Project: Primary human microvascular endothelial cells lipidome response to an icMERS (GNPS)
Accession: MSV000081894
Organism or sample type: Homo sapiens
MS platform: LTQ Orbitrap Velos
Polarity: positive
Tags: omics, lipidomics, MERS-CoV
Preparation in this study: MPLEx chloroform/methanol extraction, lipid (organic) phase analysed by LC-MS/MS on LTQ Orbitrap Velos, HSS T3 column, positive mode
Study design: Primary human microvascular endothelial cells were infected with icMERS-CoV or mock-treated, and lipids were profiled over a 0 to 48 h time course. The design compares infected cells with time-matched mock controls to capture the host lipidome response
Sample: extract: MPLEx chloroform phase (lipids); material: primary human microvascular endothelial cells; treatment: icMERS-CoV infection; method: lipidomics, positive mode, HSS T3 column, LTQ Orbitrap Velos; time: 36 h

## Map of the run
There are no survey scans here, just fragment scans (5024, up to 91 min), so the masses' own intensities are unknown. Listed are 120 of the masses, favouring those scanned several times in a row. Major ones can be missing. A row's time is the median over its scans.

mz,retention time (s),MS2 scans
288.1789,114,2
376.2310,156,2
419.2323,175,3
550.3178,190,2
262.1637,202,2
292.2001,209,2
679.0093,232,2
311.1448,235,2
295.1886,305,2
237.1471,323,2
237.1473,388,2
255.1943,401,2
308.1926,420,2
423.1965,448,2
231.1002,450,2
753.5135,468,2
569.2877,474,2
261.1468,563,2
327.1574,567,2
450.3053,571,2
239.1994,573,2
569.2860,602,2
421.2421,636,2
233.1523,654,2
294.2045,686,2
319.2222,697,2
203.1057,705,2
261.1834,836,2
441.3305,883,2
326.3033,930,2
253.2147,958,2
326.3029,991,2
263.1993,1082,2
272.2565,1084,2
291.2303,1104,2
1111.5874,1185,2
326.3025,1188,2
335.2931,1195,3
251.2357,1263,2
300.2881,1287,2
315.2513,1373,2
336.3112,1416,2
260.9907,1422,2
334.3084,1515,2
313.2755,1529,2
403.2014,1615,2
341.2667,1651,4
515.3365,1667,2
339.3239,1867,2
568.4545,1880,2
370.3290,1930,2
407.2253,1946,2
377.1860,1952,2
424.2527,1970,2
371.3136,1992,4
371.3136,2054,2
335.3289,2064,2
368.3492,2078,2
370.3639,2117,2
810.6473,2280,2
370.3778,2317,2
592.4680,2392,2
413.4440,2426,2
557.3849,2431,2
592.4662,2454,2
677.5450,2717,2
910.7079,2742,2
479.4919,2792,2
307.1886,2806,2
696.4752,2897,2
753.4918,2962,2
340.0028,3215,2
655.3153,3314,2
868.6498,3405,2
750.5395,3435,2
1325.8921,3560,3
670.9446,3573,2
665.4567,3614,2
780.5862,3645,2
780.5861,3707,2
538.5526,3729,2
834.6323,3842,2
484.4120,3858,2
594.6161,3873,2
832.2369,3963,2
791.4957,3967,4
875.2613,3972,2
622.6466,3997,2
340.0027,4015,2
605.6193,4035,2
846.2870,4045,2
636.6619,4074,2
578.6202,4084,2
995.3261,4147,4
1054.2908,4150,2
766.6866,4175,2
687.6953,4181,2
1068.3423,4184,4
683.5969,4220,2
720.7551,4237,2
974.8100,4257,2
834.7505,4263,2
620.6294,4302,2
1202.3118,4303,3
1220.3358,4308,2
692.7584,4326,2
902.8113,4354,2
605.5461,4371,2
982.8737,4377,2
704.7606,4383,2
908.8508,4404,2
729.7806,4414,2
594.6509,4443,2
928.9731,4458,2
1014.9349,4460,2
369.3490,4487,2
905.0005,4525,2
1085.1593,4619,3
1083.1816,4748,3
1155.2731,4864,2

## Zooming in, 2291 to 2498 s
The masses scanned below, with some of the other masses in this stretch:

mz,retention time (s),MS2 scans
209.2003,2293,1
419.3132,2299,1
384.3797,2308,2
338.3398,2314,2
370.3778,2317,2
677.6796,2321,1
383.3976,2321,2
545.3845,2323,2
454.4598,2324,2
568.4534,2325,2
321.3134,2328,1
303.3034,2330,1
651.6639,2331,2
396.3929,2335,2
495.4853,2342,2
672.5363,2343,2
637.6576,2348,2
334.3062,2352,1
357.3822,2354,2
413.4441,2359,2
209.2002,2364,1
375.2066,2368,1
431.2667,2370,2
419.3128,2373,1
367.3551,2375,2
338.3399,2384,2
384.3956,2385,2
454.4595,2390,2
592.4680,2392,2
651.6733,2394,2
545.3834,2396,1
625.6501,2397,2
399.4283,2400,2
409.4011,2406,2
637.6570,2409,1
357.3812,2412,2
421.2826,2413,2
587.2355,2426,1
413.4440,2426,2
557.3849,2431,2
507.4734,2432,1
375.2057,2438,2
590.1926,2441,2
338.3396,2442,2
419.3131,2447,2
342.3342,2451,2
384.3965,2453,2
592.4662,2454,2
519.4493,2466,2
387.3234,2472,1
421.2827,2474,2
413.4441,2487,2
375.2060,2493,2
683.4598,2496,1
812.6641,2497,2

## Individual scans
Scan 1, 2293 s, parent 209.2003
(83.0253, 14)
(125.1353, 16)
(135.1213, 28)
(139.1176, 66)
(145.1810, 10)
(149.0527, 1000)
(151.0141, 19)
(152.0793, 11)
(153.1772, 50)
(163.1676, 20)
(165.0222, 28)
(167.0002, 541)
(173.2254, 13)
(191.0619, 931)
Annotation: The ion is C13H25N2+. This scan alone may not settle the call. Much of the strong signal is not assigned to this ion.

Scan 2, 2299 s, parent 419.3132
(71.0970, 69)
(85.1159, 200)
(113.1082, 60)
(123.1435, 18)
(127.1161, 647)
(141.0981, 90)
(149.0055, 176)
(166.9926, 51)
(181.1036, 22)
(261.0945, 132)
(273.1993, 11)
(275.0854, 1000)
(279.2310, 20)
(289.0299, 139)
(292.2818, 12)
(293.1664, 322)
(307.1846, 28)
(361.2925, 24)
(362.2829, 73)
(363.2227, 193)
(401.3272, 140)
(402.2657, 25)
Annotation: The ion is C26H43O4+. This scan alone may not settle the call. Much of the strong signal is not assigned to this ion.

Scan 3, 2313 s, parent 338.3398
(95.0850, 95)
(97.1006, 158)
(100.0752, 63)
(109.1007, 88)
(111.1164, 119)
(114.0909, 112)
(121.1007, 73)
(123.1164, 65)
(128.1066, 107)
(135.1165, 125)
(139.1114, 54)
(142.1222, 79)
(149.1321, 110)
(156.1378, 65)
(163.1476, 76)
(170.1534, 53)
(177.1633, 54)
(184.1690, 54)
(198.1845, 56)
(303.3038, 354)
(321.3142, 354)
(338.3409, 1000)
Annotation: Lipid FA 22:1 amide (C22H43NO, [M+H]+), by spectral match.

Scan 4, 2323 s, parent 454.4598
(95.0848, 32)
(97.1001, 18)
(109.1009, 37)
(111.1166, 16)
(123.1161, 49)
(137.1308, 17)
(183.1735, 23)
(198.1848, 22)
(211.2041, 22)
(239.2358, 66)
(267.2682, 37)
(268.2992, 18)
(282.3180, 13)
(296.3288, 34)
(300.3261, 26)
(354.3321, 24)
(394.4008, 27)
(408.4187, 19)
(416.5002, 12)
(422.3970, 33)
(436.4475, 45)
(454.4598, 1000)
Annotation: Best ion formula, uncertain: C29H60NO2+.

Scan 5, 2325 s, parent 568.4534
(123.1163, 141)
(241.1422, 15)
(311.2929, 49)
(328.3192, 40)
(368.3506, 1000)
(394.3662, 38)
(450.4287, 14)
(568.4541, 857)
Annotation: Best ion formula, uncertain: C33H62NO6+.

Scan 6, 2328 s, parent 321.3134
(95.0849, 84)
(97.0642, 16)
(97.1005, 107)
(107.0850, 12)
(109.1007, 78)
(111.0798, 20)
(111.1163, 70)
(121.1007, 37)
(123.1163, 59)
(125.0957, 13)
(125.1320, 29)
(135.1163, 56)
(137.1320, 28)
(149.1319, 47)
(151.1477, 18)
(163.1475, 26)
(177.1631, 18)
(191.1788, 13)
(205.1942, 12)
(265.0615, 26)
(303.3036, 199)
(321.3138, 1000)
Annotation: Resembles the [M+H-H2O]+ spectrum of Lactobacillic acid (CCCCCCC1CC1CCCCCCCCCC(=O)O, m/z 279.2682); the precursor differs by +C3H6. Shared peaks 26, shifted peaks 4. That gives C22H41O+.

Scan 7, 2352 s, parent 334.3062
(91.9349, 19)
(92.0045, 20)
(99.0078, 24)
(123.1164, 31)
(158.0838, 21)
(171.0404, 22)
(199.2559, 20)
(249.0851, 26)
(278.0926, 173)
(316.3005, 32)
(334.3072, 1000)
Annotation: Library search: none. No confident formula. Fragments with one fitting formula: 123.1164 C9H15+, 99.0078 C4H3O3+.

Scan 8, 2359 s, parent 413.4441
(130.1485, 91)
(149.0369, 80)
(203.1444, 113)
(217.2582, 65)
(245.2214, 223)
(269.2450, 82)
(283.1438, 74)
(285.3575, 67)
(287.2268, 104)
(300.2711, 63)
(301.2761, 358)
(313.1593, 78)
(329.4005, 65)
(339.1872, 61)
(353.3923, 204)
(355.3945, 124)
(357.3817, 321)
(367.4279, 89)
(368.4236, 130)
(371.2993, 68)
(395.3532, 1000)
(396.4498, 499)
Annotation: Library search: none. No confident formula. Mass differences fit CH3NO to 368.4236, C4H8 to 357.3817.

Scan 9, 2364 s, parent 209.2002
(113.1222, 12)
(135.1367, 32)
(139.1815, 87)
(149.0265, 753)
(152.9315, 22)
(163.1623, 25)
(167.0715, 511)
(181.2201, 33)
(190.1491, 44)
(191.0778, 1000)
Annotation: The ion is C13H25N2+. This scan alone may not settle the call. Much of the strong signal is not assigned to this ion.

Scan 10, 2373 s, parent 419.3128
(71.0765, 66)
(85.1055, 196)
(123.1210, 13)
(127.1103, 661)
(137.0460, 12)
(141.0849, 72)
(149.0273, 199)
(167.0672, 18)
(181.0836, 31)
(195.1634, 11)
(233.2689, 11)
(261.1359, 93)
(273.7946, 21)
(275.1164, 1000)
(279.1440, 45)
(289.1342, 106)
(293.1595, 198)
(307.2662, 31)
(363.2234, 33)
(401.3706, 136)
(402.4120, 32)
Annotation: The ion is C26H43O4+. This scan alone may not settle the call. Much of the strong signal is not assigned to this ion.

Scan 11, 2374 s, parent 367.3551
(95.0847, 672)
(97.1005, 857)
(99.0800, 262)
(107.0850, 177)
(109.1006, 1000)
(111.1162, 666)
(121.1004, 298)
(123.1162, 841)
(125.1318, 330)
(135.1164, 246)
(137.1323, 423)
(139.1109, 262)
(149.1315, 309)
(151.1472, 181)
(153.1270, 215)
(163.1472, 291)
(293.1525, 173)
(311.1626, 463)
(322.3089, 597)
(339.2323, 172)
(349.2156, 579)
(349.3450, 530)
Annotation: C24H47O2+; most likely C24H46O2 as [M+H]+. No structure assigned.

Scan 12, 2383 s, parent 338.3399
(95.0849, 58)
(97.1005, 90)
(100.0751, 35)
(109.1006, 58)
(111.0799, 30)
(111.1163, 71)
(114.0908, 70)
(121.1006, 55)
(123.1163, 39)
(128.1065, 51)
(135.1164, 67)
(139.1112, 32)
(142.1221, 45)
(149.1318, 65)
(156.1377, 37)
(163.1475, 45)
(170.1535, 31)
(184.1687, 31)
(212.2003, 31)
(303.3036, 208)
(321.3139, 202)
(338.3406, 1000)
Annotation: FA 22:1 amide, C22H43NO, [M+H]+ (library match). The chain is known only by its carbons and double bonds.

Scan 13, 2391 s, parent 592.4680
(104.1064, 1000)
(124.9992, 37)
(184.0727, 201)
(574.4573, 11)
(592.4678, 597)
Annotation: Lipid LPC O-24:1 (C32H66NO6P, [M+H]+); chains and positions are not fixed.

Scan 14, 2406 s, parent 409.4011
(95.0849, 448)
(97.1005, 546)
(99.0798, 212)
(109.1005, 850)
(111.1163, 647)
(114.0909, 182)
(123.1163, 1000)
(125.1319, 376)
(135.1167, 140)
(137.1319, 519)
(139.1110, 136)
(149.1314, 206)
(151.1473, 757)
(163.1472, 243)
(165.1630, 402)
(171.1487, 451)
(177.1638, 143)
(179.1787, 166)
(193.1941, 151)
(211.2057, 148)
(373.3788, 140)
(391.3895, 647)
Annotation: C27H53O2+; most likely C27H52O2 as [M+H]+. No structure assigned.

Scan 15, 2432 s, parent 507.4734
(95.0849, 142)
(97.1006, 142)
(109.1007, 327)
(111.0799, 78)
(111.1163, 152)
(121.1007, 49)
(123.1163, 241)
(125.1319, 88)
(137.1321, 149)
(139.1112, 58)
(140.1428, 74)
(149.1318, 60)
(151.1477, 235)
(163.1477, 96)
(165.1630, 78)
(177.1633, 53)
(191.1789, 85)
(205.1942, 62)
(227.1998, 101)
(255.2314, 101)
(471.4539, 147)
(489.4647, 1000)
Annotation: The ion is C33H63O3+.

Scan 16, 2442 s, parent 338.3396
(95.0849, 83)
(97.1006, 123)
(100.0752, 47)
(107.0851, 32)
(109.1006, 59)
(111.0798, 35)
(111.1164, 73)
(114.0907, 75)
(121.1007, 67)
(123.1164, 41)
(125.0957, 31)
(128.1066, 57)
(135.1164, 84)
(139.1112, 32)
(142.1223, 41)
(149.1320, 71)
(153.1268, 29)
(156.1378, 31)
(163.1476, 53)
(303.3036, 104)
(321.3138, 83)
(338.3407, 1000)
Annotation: Lipid FA 22:1 amide (C22H43NO, [M+H]+); chains and positions are not fixed.

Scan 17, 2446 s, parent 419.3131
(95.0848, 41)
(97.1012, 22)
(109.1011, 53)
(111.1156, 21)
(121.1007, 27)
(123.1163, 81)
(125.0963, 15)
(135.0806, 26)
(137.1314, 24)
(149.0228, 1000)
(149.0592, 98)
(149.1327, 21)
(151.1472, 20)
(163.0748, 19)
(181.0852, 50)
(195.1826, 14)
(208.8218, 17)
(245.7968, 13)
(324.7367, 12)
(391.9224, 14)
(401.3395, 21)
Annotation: C26H43O4+; most likely C26H42O4 as [M+H]+. No structure assigned. Class: Benzene and substituted derivatives.
Candidates for C26H42O4 [M+H]+, with the chance of each:
  Diisononyl phthalate, CC(C)CCCCCCOC(=O)c1ccccc1C(=O)OCCCCCCC(C)C 0.24
  2-(16-methylheptadecoxycarbonyl)benzoic acid, CC(C)CCCCCCCCCCCCCCCOC(=O)c1ccccc1C(=O)O 0.07
  2-octadecoxycarbonylbenzoic acid, CCCCCCCCCCCCCCCCCCOC(=O)c1ccccc1C(=O)O 0.06
  Octyl decyl phthalate, CCCCCCCCCCOC(=O)c1ccccc1C(=O)OCCCCCCCC 0.04
  bis(2,3-dimethylheptan-2-yl) benzene-1,2-dicarboxylate, CCCCC(C)C(C)(C)OC(=O)c1ccccc1C(=O)OC(C)(C)C(C)CCCC 0.03
  other 0.56

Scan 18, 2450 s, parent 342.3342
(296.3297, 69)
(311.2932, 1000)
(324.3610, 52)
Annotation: The ion is C21H44NO2+.

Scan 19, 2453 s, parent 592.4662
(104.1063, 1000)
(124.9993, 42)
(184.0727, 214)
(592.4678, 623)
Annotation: Lipid LPC O-24:1 (C32H66NO6P, [M+H]+); chains and positions are not fixed.

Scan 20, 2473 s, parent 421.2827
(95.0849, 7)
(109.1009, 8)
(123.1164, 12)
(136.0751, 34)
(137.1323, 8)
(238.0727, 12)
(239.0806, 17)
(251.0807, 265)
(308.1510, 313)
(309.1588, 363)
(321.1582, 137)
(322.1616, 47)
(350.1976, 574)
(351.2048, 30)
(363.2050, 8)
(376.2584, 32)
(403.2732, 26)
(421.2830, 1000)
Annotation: C27H37N2O2+; most likely C27H36N2O2 as [M+H]+. No structure assigned. Class: Anthracenes.
Candidates for C27H36N2O2 [M+H]+, with the chance of each:
  1-(2-ethylhexylamino)-4-(pentylamino)anthracene-9,10-dione, CCCCCNc1ccc(NCC(CC)CCCC)c2c1C(=O)c1ccccc1C2=O 0.10
  CCCCCCCCNc1ccc(NCCCCC)c2c1C(=O)c1ccccc1C2=O (in silico) 0.09
  CCCCC(CC)CNc1ccc(NCCC(C)C)c2c1C(=O)c1ccccc1C2=O 0.09
  other 0.72

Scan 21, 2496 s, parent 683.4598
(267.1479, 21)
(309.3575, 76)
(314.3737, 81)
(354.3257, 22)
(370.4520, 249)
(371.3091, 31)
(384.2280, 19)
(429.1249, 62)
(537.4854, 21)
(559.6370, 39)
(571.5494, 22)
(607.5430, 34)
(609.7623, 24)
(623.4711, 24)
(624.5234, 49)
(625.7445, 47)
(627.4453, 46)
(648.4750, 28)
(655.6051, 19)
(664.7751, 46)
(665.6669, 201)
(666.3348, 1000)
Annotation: The ion is C40H63N2O7+. Another ion of the same compound would help confirm this. Much of the strong signal is not assigned to this ion.

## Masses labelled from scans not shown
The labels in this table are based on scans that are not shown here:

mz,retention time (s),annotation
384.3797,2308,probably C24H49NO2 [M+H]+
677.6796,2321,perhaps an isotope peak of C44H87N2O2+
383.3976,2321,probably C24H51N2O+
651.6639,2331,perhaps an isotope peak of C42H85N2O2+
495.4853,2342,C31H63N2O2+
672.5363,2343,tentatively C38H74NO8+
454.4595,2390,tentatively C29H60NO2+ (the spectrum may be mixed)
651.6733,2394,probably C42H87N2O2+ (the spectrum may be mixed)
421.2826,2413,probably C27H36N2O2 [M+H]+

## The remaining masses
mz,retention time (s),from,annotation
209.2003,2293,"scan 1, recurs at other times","probably C13H25N2+ (the spectrum may be mixed) (perhaps background, or a peak's tail)"
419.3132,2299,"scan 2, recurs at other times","probably C26H43O4+ (the spectrum may be mixed) (perhaps background, or a peak's tail)"
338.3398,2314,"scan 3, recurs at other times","putatively FA 22:1 amide, C22H43NO [M+H]+, usually a lab contaminant (perhaps background, or a peak's tail)"
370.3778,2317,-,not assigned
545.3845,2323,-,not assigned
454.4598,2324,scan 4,tentatively C29H60NO2+
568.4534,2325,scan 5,tentatively C33H62NO6+
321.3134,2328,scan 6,C22H41O+
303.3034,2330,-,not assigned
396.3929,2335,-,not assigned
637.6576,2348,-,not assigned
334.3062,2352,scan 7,not assigned
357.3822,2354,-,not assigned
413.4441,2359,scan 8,not assigned
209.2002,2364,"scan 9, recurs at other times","probably C13H25N2+ (the spectrum may be mixed) (perhaps background, or a peak's tail)"
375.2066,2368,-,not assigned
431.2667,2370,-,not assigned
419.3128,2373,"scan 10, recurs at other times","probably C26H43O4+ (the spectrum may be mixed) (perhaps background, or a peak's tail)"
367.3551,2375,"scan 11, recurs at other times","probably C24H46O2 [M+H]+ (perhaps background, or a peak's tail)"
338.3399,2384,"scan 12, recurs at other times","putatively FA 22:1 amide, C22H43NO [M+H]+, usually a lab contaminant (perhaps background, or a peak's tail)"
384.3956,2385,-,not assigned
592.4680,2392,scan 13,"LPC O-24:1, C32H66NO6P [M+H]+"
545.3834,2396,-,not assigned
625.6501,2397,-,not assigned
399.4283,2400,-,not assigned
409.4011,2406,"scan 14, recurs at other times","probably C27H52O2 [M+H]+ (perhaps background, or a peak's tail)"
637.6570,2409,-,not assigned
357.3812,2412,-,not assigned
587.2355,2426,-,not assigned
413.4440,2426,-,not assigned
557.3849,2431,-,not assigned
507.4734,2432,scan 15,C33H63O3+
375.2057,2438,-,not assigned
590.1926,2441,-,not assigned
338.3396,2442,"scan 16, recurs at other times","FA 22:1 amide, C22H43NO [M+H]+, usually a lab contaminant (perhaps background, or a peak's tail)"
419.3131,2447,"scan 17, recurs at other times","probably C26H42O4 [M+H]+ (perhaps background, or a peak's tail)"
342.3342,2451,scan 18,C21H44NO2+
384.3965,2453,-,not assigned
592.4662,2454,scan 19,"LPC O-24:1, C32H66NO6P [M+H]+"
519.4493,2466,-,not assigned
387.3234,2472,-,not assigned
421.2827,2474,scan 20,probably C27H36N2O2 [M+H]+
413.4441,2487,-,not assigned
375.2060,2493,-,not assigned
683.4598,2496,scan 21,probably C40H63N2O7+ (the spectrum may be mixed)
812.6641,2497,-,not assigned